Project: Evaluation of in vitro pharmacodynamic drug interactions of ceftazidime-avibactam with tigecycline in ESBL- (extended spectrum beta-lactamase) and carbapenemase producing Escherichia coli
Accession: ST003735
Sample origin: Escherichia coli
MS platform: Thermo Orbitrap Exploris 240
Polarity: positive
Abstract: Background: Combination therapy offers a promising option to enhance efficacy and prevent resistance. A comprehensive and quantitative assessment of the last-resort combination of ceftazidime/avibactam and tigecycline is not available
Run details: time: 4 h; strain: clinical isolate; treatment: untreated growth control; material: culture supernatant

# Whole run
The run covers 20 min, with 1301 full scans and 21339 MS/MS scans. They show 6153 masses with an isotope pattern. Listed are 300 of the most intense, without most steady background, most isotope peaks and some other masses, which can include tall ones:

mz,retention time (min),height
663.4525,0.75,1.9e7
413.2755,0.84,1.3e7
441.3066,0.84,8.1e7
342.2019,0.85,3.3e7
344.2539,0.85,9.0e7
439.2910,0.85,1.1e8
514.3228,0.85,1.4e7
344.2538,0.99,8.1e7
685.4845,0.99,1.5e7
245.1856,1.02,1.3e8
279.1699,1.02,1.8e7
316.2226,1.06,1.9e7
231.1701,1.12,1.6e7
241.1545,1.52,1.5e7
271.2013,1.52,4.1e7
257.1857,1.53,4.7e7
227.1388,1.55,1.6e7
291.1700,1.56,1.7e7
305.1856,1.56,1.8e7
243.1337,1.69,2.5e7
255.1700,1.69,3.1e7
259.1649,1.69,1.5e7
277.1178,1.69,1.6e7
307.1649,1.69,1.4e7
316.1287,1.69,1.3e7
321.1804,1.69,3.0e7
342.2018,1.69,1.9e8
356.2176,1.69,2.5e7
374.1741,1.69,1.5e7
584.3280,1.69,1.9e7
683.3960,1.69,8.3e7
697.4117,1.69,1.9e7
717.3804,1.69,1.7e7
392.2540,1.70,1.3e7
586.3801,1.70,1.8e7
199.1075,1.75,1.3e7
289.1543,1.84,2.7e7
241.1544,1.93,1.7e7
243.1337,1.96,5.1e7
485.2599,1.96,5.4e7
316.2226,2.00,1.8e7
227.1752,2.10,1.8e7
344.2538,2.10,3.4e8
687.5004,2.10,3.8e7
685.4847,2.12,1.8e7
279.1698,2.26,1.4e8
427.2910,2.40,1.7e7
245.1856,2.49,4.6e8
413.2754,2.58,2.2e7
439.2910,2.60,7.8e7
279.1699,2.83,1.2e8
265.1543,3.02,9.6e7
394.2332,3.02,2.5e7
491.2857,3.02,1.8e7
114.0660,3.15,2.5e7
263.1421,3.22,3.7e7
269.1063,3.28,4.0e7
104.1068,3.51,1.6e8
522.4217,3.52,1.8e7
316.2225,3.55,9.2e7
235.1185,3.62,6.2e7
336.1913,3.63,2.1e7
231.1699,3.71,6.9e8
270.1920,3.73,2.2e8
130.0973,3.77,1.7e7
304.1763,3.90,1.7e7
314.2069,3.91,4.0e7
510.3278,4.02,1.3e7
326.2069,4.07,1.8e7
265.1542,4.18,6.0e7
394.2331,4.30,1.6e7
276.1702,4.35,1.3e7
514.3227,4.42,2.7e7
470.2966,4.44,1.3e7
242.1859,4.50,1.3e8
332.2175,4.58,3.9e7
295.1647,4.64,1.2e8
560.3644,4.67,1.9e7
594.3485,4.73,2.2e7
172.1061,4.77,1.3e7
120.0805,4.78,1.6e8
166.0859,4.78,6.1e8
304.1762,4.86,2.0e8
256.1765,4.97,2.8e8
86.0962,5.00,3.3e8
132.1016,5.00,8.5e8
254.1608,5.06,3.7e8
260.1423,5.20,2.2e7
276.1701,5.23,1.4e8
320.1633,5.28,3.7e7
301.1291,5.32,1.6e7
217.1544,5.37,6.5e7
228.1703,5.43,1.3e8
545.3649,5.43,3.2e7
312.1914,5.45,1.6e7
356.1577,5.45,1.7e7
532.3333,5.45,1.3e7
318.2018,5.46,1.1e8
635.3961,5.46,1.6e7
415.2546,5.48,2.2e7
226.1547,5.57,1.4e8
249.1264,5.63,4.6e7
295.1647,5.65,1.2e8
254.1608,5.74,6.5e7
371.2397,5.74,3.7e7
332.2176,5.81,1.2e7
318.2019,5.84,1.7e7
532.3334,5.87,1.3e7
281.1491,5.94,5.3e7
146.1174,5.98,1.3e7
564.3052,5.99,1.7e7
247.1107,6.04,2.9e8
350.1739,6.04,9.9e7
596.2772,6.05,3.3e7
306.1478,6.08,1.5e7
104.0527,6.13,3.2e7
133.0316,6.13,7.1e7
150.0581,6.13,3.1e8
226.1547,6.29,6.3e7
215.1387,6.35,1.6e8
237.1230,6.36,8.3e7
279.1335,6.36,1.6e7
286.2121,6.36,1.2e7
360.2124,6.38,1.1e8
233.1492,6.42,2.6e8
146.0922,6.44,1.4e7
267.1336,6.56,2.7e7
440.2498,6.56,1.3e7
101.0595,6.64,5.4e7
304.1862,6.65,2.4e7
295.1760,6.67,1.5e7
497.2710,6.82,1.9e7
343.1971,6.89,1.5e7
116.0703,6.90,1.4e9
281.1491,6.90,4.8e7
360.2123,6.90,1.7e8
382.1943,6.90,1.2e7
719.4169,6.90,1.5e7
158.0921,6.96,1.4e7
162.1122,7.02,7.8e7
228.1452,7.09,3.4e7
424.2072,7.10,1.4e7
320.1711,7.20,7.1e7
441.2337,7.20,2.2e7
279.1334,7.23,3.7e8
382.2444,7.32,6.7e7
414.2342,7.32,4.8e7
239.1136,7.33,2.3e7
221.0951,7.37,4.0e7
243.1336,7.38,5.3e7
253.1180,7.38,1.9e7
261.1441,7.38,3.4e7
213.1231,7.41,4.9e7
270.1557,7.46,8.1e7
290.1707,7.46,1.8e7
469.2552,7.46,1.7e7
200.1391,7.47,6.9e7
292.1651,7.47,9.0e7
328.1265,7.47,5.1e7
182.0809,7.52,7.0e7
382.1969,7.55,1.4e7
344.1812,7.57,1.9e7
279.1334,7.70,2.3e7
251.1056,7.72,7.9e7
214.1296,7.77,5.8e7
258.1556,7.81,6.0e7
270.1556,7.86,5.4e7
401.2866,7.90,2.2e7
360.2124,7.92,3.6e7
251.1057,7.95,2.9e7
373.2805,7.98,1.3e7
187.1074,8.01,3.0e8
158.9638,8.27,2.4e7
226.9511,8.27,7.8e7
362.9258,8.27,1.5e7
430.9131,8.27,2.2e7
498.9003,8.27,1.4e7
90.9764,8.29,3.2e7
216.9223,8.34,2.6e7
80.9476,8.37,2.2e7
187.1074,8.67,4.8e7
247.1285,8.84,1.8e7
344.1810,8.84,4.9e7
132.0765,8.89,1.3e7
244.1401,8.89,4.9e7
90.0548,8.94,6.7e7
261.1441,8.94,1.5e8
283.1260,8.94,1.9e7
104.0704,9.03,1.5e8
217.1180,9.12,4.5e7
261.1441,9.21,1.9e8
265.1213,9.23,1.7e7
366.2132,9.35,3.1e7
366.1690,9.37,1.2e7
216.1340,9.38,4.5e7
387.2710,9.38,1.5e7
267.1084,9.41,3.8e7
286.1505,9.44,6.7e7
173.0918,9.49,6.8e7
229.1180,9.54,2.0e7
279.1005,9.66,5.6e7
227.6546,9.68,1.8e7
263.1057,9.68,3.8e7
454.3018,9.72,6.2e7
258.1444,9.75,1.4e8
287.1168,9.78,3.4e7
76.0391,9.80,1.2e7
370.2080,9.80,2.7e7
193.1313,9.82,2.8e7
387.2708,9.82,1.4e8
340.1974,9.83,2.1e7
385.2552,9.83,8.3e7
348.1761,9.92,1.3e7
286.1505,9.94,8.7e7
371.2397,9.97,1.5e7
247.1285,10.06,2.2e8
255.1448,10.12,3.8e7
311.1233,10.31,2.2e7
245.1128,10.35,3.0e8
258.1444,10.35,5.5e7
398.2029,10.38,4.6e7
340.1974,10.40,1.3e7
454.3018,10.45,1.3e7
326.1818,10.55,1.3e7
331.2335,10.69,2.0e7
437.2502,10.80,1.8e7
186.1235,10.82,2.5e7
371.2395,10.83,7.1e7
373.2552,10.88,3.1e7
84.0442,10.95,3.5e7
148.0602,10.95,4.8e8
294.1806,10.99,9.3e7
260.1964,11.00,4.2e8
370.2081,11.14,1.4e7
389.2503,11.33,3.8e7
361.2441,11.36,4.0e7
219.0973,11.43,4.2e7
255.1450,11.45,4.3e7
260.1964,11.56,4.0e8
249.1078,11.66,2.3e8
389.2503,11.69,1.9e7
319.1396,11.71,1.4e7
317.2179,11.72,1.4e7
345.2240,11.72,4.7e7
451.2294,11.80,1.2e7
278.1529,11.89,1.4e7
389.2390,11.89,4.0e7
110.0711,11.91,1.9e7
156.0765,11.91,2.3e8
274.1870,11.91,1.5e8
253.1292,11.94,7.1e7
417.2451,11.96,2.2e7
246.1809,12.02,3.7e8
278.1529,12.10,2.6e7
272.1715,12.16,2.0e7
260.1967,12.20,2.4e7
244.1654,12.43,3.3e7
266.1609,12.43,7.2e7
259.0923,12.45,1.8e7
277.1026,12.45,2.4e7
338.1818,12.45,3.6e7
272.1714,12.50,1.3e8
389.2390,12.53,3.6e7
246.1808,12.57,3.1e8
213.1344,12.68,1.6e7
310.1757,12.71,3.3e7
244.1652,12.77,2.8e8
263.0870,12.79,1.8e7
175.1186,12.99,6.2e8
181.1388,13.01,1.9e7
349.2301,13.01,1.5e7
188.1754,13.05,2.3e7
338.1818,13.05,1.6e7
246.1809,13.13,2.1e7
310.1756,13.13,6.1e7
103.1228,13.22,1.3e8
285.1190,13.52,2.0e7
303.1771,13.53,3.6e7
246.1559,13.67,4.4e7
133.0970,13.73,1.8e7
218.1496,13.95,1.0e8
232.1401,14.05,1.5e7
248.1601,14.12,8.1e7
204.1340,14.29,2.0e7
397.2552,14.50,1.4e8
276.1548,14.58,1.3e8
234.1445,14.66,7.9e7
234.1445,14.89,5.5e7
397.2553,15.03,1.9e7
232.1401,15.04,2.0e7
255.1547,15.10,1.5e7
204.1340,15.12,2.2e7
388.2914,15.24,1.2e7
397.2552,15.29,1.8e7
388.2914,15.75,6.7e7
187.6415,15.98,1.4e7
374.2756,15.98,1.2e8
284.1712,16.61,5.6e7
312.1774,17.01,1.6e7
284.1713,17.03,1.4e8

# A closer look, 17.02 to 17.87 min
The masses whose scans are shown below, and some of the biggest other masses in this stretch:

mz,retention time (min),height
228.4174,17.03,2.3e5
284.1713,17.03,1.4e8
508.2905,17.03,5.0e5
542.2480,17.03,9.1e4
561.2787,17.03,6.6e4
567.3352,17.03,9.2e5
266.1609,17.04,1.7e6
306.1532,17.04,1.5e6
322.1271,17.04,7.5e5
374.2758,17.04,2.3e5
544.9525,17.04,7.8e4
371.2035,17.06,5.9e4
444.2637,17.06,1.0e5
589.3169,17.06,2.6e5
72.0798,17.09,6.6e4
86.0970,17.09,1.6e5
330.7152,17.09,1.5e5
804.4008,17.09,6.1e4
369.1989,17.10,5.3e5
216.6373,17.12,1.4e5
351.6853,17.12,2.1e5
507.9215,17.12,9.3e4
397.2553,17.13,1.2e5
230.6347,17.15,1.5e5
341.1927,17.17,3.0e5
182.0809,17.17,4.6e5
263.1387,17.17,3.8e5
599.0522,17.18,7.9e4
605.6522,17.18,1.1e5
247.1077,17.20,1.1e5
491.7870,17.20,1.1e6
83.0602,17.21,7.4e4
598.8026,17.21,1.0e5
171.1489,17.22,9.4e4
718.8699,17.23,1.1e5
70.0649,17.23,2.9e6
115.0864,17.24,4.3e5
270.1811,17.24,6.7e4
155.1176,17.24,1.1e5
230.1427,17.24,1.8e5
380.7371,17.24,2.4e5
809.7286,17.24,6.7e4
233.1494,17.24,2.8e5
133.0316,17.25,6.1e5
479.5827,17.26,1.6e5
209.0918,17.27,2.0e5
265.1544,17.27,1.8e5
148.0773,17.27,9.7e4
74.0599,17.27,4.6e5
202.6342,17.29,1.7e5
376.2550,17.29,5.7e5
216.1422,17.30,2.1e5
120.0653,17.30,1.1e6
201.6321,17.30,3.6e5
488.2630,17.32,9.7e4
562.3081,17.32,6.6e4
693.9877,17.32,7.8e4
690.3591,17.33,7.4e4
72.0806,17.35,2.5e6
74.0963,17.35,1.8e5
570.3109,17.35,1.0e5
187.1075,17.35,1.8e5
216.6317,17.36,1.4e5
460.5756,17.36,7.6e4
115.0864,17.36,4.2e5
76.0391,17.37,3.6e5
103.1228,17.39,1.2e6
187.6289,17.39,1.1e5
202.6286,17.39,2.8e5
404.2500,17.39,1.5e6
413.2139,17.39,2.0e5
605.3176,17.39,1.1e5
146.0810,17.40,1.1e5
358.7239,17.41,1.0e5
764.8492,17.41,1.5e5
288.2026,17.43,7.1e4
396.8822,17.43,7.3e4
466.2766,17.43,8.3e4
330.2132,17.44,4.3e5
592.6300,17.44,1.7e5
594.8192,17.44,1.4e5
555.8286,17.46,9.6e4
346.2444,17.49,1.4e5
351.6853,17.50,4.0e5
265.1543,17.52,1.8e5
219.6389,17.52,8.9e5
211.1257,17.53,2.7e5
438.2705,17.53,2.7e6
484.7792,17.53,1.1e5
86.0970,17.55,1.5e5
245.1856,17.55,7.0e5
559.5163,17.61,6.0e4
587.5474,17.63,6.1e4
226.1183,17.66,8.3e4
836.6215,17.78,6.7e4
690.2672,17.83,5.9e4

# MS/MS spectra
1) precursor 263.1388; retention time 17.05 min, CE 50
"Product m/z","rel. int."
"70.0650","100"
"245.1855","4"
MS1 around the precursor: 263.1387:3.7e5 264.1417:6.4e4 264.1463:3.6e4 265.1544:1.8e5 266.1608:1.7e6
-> Likely formula C14H18N2O3 ([M+H]+, ion C14H19N2O3+). A better scan would help confirm this. Confidence 0.81.
Structure candidates for C14H18N2O3 [M+H]+, most likely first: Prolylyphenylalanine, O=C(O)C(Cc1ccccc1)NC(=O)C1CCCN1, p=0.10 | something else, p=0.90
Peak formulas, by exact mass: 70.0650 C4H8N+

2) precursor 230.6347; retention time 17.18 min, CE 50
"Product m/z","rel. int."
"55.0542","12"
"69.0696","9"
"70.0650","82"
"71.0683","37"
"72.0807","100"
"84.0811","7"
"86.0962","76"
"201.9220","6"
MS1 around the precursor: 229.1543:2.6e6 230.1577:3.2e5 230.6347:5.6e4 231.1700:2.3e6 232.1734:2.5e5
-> Formula: undetermined. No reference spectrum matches. The spectrum may be mixed.

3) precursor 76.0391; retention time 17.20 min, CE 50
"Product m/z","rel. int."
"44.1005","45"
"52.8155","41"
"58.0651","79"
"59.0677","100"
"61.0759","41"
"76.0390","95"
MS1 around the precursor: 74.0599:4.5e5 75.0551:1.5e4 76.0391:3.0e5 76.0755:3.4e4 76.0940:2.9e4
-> Best ion formula, uncertain: C2H6NO2+. Some main peaks are unassigned, so the spectrum may be mixed.

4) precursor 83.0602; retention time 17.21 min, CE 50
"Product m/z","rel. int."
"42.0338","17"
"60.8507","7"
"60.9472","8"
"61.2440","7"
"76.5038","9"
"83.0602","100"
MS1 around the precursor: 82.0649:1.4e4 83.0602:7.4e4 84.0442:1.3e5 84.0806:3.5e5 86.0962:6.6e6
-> Ion formula C4H7N2+; adduct and structure open. A better scan would help confirm this.

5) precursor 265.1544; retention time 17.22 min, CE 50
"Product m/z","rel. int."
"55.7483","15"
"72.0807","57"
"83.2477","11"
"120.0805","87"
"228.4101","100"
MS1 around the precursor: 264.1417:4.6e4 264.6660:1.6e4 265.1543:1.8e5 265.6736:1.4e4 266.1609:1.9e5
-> [M+H]+ of C14H20N2O3; probably Phenylalanylvaline, CC(C)C(NC(=O)C(N)Cc1ccccc1)C(=O)O or a near isomer. Confidence 0.78.
Peak formulas, by exact mass: 72.0807 C4H10N+ | 120.0805 C8H10N+

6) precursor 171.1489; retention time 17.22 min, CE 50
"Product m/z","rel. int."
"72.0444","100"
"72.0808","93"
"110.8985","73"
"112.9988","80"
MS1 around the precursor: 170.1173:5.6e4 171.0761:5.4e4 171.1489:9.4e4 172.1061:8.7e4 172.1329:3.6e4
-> Likely formula C9H18N2O ([M+H]+, ion C9H19N2O+). Confidence 0.80.
Structure candidates for C9H18N2O [M+H]+, most likely first: CC(C)C(N)C(=O)N1CCCC1, p=0.10 | something else, p=0.90
Peak formulas, by exact mass: 72.0444 C3H6NO+ loss of C6H13N | 72.0808 C4H10N+ loss of C5H9NO

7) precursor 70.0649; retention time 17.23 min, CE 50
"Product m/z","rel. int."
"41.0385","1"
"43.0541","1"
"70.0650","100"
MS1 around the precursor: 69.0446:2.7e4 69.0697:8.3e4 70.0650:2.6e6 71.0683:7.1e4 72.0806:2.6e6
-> Ion formula C4H8N+; adduct and structure open. May be an in-source fragment. Confidence 0.98.
Peak formulas, by exact mass: 41.0385 C3H5+ loss of CH3N | 43.0541 C3H7+ loss of HCN | 70.0650 precursor

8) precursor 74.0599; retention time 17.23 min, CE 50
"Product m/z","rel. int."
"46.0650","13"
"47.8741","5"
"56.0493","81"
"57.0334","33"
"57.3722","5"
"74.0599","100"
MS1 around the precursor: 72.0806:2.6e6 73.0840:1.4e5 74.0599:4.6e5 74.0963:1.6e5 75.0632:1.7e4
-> Ion formula C3H8NO+; adduct and structure open. May be an in-source fragment. Confidence 1.00.
Peak formulas, by exact mass: 46.0650 C2H8N+ loss of CO | 56.0493 C3H6N+ loss of H2O | 57.0334 C3H5O+ loss of NH3 | 74.0599 precursor

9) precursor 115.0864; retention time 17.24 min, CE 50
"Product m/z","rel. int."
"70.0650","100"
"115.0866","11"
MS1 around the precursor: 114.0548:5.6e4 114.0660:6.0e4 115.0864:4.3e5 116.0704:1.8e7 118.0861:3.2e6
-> Ion formula C5H11N2O+; adduct and structure open. Confidence 1.00. Likely class: Carboxylic acids and derivatives.
Structure candidates, most likely first: 3-aminopiperidin-2-one, NC1CCCNC1=O as [M+H]+, p=0.27 | Ornithine, NCCCC(N)C(=O)O as [M+H-H2O]+, p=0.27 | prolinamide, NC(=O)C1CCCN1 as [M+H]+, p=0.07 | something else, p=0.39
Peak formulas, by exact mass: 70.0650 C4H8N+ loss of CH3NO | 115.0866 precursor

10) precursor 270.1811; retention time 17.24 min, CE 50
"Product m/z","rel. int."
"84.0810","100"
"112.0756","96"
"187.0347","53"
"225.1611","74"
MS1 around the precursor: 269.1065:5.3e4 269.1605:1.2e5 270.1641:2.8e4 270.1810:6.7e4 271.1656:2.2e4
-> Ion formula C13H24N3O3+; adduct and structure open. A better scan would help confirm this. Confidence 0.91.
Peak formulas, by exact mass: 84.0810 C5H10N+ | 112.0756 C6H10NO+

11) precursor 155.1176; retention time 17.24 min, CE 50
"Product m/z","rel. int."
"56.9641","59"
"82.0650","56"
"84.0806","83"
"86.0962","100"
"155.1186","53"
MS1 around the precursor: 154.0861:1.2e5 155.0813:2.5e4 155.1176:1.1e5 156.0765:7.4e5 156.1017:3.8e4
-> Likely formula C8H14N2O ([M+H]+, ion C8H15N2O+). Confidence 0.89.
Structure candidates, most likely first: CN(C)C1CCC=CNC1=O as [M+H]+ (in silico), p=0.07 | C[N+]12CCCC1C(=O)NCC2 as [M]+, p=0.04 | something else, p=0.89
Peak formulas, by exact mass: 82.0650 C5H8N+ loss of C3H7NO | 84.0806 C5H10N+ loss of C3H5NO | 86.0962 C5H12N+ loss of C3H3NO | 155.1186 precursor

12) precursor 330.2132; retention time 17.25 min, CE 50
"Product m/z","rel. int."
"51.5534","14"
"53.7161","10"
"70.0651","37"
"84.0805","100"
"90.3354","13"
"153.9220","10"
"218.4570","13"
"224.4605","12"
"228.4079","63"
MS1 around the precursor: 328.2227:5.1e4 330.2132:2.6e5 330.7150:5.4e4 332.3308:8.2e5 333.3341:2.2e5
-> Best ion formula, uncertain: C14H28N5O4+. Confidence 0.65.
Peak formulas, by exact mass: 70.0651 C4H8N+ | 84.0805 C5H10N+

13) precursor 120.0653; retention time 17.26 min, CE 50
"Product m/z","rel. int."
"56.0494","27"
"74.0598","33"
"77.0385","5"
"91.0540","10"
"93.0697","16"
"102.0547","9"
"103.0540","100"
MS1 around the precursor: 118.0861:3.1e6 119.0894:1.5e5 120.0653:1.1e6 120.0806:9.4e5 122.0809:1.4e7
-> Ion formula C4H10NO3+; adduct and structure open.

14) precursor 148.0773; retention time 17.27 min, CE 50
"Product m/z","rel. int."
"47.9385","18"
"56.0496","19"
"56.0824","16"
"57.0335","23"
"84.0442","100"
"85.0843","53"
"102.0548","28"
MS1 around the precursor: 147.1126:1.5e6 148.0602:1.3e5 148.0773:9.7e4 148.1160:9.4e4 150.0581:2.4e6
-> Fragments with one fitting formula: 57.0335 C3H5O+, 56.0496 C3H6N+. Formula: undetermined. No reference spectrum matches. The spectrum may be mixed.

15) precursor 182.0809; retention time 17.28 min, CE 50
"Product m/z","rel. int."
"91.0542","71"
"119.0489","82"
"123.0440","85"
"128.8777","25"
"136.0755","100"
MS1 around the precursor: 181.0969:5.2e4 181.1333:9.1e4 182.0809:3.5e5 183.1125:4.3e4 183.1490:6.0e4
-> Tentatively Tyrosine, NC(Cc1ccc(O)cc1)C(=O)O or a related isomer (C9H11NO3, [M+H]+). Confidence 0.53.
Structure candidates for C9H11NO3 [M+H]+, most likely first: Tyrosine, NC(Cc1ccc(O)cc1)C(=O)O, p=0.37 | 3-Hydroxyphenylalanine, NC(Cc1cccc(O)c1)C(=O)O, p=0.04 | o-Tyrosine, NC(Cc1ccccc1O)C(=O)O, p=0.03 | something else, p=0.56
Peak formulas, by exact mass: 91.0542 C7H7+ loss of C2H5NO3 | 119.0489 C8H7O+ loss of CH5NO2 | 123.0440 C7H7O2+ loss of C2H5NO | 136.0755 C8H10NO+ loss of CH2O2

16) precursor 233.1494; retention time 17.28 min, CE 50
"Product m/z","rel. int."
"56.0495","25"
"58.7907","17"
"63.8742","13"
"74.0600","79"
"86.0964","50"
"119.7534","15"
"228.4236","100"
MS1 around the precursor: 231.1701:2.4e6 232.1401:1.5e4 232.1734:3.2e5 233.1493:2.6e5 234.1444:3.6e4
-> Likely formula C10H20N2O4 ([M+H]+, ion C10H21N2O4+). Confidence 0.99.
Structure candidates for C10H20N2O4 [M+H]+, most likely first: Threonylleucine, CC(C)CC(NC(=O)C(N)C(C)O)C(=O)O, p=0.11 | Thr-Ile, CCC(C)C(NC(=O)C(N)C(C)O)C(=O)O, p=0.05 | something else, p=0.84
Peak formulas, by exact mass: 56.0495 C3H6N+ | 74.0600 C3H8NO+ | 86.0964 C5H12N+

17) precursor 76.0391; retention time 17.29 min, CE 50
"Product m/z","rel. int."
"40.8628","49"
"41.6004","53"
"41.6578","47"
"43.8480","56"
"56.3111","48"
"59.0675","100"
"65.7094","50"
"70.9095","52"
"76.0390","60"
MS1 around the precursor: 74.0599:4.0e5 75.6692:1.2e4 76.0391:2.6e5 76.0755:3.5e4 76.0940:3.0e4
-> Best ion formula, uncertain: C2H6NO2+. A better scan would help confirm this. Some main peaks are unassigned, so the spectrum may be mixed.

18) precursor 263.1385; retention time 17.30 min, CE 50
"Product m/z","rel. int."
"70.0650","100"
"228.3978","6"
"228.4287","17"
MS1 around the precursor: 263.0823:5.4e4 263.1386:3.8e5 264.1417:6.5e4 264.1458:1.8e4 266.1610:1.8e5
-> Likely formula C14H18N2O3 ([M+H]+, ion C14H19N2O3+). Confidence 0.86.
Peak formulas, by exact mass: 70.0650 C4H8N+

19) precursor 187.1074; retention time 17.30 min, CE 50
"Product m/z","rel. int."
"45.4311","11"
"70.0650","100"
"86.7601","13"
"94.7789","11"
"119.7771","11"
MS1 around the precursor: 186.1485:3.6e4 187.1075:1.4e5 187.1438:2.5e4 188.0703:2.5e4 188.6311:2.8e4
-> Likely formula C8H14N2O3 ([M+H]+, ion C8H15N2O3+). A better scan would help confirm this. Confidence 0.79.
Structure candidates for C8H14N2O3 [M+H]+, most likely first: Alanyl-proline, CC(N)C(=O)N1CCCC1C(=O)O, p=0.21 | H-pro-ala-oh, CC(NC(=O)C1CCCN1)C(=O)O, p=0.03 | something else, p=0.76
Peak formulas, by exact mass: 70.0650 C4H8N+

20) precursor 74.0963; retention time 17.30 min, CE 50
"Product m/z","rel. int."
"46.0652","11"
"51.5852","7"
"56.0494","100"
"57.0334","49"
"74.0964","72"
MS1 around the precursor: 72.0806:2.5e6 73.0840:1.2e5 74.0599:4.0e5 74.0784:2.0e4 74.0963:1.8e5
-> Best ion formula, uncertain: C4H12N+. The spectrum may be mixed.

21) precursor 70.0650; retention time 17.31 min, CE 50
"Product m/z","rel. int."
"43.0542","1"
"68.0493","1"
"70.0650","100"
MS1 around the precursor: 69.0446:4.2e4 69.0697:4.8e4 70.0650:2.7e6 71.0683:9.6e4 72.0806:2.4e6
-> Ion formula C4H8N+; adduct and structure open. Confidence 0.99.
Peak formulas, by exact mass: 43.0542 C3H7+ loss of HCN | 70.0650 precursor

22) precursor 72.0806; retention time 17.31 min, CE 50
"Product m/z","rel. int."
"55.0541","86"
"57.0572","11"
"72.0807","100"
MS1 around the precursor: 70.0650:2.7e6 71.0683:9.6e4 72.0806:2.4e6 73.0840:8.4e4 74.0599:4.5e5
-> Ion formula C4H10N+; adduct and structure open. Confidence 1.00.
Peak formulas, by exact mass: 55.0541 C4H7+ loss of NH3 | 72.0807 precursor

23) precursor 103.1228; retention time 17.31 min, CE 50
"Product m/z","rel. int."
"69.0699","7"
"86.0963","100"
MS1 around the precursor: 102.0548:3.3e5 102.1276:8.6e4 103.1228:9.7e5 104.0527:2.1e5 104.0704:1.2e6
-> Cadaverine, NCCCCCN; C5H14N2, [M+H]+. No standard was run. Confidence 0.91. Likely class: Organonitrogen compounds.
Structure candidates for C5H14N2 [M+H]+, most likely first: Cadaverine, NCCCCCN, p=0.91 | something else, p=0.09
Peak formulas, by exact mass: 86.0963 C5H12N+ loss of NH3

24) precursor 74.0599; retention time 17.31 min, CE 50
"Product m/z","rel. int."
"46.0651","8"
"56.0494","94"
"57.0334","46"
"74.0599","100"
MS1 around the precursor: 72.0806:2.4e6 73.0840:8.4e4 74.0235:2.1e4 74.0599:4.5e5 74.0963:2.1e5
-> Likely formula C3H7NO ([M+H]+, ion C3H8NO+). Confidence 0.89.
Structure candidates for C3H7NO [M+H]+, most likely first: Aminoacetone, CC(=O)CN, p=0.39 | Propanamide, CCC(N)=O, p=0.09 | 2-aminoprop-2-en-1-ol, C=C(N)CO, p=0.03 | something else, p=0.49
Peak formulas, by exact mass: 46.0651 C2H8N+ loss of CO | 56.0494 C3H6N+ loss of H2O | 57.0334 C3H5O+ loss of NH3 | 74.0599 precursor

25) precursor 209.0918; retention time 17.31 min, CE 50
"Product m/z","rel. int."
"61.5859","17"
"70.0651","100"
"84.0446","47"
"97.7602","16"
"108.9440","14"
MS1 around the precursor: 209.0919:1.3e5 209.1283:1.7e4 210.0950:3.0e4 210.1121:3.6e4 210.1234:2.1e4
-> Ion formula C10H13N2O3+; adduct and structure open. Confidence 0.99. Likely class: Carboxylic acids and derivatives.
Structure candidates for C10H14N2O4 [M+H-H2O]+, most likely first: PyroGlu-Pro, O=C1CCC(C(=O)N2CCCC2C(=O)O)N1, p=0.10 | something else, p=0.90
Peak formulas, by exact mass: 70.0651 C4H8N+ | 84.0446 C4H6NO+

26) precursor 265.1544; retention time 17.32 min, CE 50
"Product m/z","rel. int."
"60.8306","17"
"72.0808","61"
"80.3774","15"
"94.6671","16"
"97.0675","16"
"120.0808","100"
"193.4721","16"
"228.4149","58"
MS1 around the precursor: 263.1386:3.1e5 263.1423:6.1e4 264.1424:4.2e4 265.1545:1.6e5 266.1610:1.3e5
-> Ion formula C14H21N2O3+; adduct and structure open. Confidence 0.93.
Structure candidates for C14H20N2O3 [M+H]+, most likely first: Valylphenylalanine, CC(C)C(N)C(=O)NC(Cc1ccccc1)C(=O)O, p=0.29 | Phenylalanylvaline, CC(C)C(NC(=O)C(N)Cc1ccccc1)C(=O)O, p=0.07 | something else, p=0.64
Peak formulas, by exact mass: 72.0808 C4H10N+ | 120.0808 C8H10N+

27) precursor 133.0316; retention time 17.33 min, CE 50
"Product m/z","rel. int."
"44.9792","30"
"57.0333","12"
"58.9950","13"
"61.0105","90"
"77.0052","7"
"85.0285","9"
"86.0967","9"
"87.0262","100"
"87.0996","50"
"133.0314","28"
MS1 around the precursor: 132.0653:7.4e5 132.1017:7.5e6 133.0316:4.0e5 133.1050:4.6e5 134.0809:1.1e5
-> Likely formula C5H8O2S ([M+H]+, ion C5H9O2S+). Confidence 0.73. The spectrum may be mixed.
Structure candidates for C5H8O2S [M+H]+, most likely first: 3-methylsulfanyloxolan-2-one, CSC1CCOC1=O, p=0.19 | something else, p=0.81
Peak formulas, by exact mass: 44.9792 CHS+ loss of C4H8O2 | 57.0333 C3H5O+ loss of C2H4OS | 58.9950 C2H3S+ loss of C3H6O2 | 61.0105 C2H5S+ loss of C3H4O2 | 77.0052 C2H5OS+ loss of C3H4O | 85.0285 C4H5O2+ loss of CH4S | 87.0262 C4H7S+ loss of CH2O2 | 133.0314 precursor

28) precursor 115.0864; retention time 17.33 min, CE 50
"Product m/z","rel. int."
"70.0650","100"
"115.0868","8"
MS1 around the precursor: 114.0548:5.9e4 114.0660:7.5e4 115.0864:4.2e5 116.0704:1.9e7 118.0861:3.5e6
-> Likely formula C5H10N2O ([M+H]+, ion C5H11N2O+). Confidence 0.83.
Structure candidates for C5H10N2O [M+H]+, most likely first: prolinamide, NC(=O)C1CCCN1, p=0.32 | 3-aminopiperidin-2-one, NC1CCCNC1=O, p=0.03 | something else, p=0.65
Peak formulas, by exact mass: 70.0650 C4H8N+ loss of CH3NO | 115.0868 precursor

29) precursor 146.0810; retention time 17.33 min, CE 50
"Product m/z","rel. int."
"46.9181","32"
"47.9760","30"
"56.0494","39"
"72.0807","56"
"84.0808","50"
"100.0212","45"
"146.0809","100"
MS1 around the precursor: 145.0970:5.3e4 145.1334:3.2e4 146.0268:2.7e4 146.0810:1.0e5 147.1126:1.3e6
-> Best ion formula, uncertain: C6H12NO3+. Confidence 0.71.
Peak formulas, by exact mass: 56.0494 C3H6N+ loss of C3H6O3 | 72.0807 C4H10N+ loss of C2H2O3 | 84.0808 C5H10N+ loss of CH2O3 | 146.0809 precursor

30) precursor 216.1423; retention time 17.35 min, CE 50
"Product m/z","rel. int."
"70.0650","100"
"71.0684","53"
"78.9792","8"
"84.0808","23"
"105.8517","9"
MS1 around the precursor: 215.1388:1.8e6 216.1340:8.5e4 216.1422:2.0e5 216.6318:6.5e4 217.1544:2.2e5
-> Ion formula C10H19N2O3+; adduct and structure open. What was isolated is the M+1 isotope of that ion. Confidence 0.95.

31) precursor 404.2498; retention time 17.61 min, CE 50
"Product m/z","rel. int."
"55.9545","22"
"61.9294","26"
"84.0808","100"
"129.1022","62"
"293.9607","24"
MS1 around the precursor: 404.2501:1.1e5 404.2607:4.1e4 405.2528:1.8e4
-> Tentatively lysylglutamyllysine, NCCCCC(N)C(=O)NC(CCC(=O)O)C(=O)NC(CCCCN)C(=O)O or a related isomer (C17H33N5O6, [M+H]+). Confidence 0.60. Likely class: Polypeptides. A better scan would help confirm this.
Peak formulas, by exact mass: 84.0808 C5H10N+ | 129.1022 C6H13N2O+

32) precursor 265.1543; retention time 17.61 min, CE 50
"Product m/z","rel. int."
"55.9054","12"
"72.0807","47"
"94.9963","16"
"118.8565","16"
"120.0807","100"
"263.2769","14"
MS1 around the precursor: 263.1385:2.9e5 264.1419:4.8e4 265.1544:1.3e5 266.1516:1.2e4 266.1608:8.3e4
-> Likely formula C14H20N2O3 ([M+H]+, ion C14H21N2O3+). Confidence 0.86.
Structure candidates for C14H20N2O3 [M+H]+, most likely first: Valylphenylalanine, CC(C)C(N)C(=O)NC(Cc1ccccc1)C(=O)O, p=0.14 | Phenylalanylvaline, CC(C)C(NC(=O)C(N)Cc1ccccc1)C(=O)O, p=0.07 | something else, p=0.79
Peak formulas, by exact mass: 72.0807 C4H10N+ | 120.0807 C8H10N+

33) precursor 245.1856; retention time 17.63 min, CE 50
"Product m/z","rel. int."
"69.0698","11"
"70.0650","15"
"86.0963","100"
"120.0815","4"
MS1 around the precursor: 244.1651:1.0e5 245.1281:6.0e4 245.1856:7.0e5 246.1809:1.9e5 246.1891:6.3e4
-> Tentatively H-Leu-Ile-OH, CCC(C)C(NC(=O)C(N)CC(C)C)C(=O)O or a related isomer (C12H24N2O3, [M+H]+). Confidence 0.58.
Peak formulas, by exact mass: 69.0698 C5H9+ | 70.0650 C4H8N+ | 86.0963 C5H12N+ | 120.0815 C8H10N+

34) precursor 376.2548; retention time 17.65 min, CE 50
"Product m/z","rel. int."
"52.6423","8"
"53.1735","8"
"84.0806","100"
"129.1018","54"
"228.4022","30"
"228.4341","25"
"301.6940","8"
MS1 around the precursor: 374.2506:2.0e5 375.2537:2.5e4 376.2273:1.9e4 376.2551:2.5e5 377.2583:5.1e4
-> Best ion formula, uncertain: C16H34N5O5+. Confidence 0.56.
Structure candidates for C16H33N5O5 [M+H]+, most likely first: Lys-Lys-Thr, CC(O)C(NC(=O)C(CCCCN)NC(=O)C(N)CCCCN)C(=O)O, p=0.37 | lysylthreonyllysine, CC(O)C(NC(=O)C(N)CCCCN)C(=O)NC(CCCCN)C(=O)O, p=0.05 | threonyllysyllysine, CC(O)C(N)C(=O)NC(CCCCN)C(=O)NC(CCCCN)C(=O)O, p=0.03 | something else, p=0.55
Peak formulas, by exact mass: 84.0806 C5H10N+ | 129.1018 C6H13N2O+

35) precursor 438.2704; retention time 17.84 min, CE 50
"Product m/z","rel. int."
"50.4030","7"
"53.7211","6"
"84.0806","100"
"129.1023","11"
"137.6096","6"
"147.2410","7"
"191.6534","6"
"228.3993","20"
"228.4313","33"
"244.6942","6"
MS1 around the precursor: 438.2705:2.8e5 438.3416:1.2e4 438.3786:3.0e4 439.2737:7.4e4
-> Likely formula C21H35N5O5 ([M+H]+, ion C21H36N5O5+). Confidence 0.71.
Structure candidates for C21H35N5O5 [M+H]+, most likely first: Lysyl-tyrosyl-lysine acetate, NCCCCC(N)C(=O)NC(Cc1ccc(O)cc1)C(=O)NC(CCCCN)C(=O)O, p=0.47 | Lys-Lys-Tyr, NCCCCC(N)C(=O)NC(CCCCN)C(=O)NC(Cc1ccc(O)cc1)C(=O)O, p=0.06 | something else, p=0.47
Peak formulas, by exact mass: 84.0806 C5H10N+ | 129.1023 C6H13N2O+

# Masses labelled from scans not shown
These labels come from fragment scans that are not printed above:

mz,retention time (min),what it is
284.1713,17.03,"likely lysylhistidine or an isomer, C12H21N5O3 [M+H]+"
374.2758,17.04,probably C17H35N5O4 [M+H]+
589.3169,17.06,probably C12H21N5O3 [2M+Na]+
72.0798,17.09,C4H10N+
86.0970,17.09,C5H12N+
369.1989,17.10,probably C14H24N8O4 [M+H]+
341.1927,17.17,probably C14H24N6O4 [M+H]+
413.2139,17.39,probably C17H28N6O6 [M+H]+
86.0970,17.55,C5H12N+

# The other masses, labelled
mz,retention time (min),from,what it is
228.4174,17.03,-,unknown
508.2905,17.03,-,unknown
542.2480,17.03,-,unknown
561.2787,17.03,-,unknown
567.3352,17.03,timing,probably [2M+H]+ of the molecule that gives 589.3169 (C12H21N5O3)
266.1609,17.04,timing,probably [M+H-H2O]+ of the molecule that gives 284.1713 (likely lysylhistidine or an isomer)
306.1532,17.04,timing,probably [M+Na]+ of the molecule that gives 284.1713 (likely lysylhistidine or an isomer)
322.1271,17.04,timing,probably [M+K]+ of the molecule that gives 284.1713 (likely lysylhistidine or an isomer)
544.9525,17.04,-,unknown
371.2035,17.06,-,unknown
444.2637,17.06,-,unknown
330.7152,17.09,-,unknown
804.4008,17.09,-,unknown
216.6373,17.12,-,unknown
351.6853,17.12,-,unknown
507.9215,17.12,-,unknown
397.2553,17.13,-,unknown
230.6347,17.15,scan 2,unknown
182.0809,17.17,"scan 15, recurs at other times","tentatively Tyrosine or an isomer, C9H11NO3 [M+H]+ (perhaps background, or a peak's tail)"
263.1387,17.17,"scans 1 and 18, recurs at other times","probably C14H18N2O3 [M+H]+ (perhaps background, or a peak's tail)"
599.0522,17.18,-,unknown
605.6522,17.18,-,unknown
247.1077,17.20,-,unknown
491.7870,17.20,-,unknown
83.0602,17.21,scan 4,probably C4H7N2+
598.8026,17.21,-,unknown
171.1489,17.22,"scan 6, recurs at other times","probably C9H18N2O [M+H]+ (perhaps background, or a peak's tail)"
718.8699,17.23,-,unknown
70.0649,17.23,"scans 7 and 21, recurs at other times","C4H8N+ (perhaps background, or a peak's tail)"
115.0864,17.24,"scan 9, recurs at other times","C5H11N2O+ (perhaps background, or a peak's tail)"
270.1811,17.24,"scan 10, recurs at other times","probably C13H24N3O3+ (perhaps background, or a peak's tail)"
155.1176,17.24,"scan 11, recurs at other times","probably C8H14N2O [M+H]+ (perhaps background, or a peak's tail)"
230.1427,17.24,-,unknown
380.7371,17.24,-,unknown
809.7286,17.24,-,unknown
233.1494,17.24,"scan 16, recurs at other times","probably C10H20N2O4 [M+H]+ (perhaps background, or a peak's tail)"
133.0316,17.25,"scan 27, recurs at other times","probably C5H8O2S [M+H]+ (the spectrum may be mixed) (perhaps background, or a peak's tail)"
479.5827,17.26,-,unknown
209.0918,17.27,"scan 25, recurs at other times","C10H13N2O3+ (perhaps background, or a peak's tail)"
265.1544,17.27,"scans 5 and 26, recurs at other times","likely Phenylalanylvaline or an isomer, C14H20N2O3 [M+H]+ (perhaps background, or a peak's tail)"
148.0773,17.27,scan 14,unknown
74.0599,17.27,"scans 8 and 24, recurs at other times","probably C3H7NO [M+H]+ (perhaps background, or a peak's tail)"
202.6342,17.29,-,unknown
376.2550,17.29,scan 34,tentatively C16H34N5O5+
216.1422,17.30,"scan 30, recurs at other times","perhaps an isotope peak of C10H19N2O3+ (perhaps background, or a peak's tail)"
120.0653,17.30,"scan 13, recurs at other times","probably C4H10NO3+ (perhaps background, or a peak's tail)"
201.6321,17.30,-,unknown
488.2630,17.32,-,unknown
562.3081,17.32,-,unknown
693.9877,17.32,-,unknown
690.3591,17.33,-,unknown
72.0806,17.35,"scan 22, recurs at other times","C4H10N+ (perhaps background, or a peak's tail)"
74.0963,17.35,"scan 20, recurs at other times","tentatively C4H12N+ (the spectrum may be mixed) (perhaps background, or a peak's tail)"
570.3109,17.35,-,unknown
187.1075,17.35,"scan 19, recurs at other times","probably C8H14N2O3 [M+H]+ (perhaps background, or a peak's tail)"
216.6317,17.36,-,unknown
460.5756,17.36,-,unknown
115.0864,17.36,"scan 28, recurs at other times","probably C5H10N2O [M+H]+ (perhaps background, or a peak's tail)"
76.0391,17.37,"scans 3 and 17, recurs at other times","tentatively C2H6NO2+ (the spectrum may be mixed) (perhaps background, or a peak's tail)"
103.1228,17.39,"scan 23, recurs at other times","Cadaverine, C5H14N2 [M+H]+ (perhaps background, or a peak's tail)"
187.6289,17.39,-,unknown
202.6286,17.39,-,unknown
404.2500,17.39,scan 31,"tentatively lysylglutamyllysine or an isomer, C17H33N5O6 [M+H]+"
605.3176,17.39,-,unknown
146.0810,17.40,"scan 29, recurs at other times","tentatively C6H12NO3+ (perhaps background, or a peak's tail)"
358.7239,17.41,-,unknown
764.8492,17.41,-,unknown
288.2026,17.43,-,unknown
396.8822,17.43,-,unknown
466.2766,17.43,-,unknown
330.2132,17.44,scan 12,tentatively C14H28N5O4+
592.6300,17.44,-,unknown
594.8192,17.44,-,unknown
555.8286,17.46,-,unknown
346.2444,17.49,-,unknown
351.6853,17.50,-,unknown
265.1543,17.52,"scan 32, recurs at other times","probably C14H20N2O3 [M+H]+ (perhaps background, or a peak's tail)"
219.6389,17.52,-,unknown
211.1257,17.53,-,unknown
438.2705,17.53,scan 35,probably C21H35N5O5 [M+H]+
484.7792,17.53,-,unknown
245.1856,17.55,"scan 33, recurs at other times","tentatively H-Leu-Ile-OH or an isomer, C12H24N2O3 [M+H]+ (perhaps background, or a peak's tail)"
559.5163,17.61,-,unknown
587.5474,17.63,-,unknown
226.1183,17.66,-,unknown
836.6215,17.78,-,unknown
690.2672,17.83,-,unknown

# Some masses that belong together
- At 17.03 min, 4 masses probably come from one molecule, likely lysylhistidine or an isomer (C12H21N5O3): 284.1713 [M+H]+, 306.1532 [M+Na]+, 322.1271 [M+K]+ and 266.1609 [M+H-H2O]+.
- At 17.06 min, 2 masses probably come from one molecule, C12H21N5O3: 589.3169 [2M+Na]+ and 567.3352 [2M+H]+.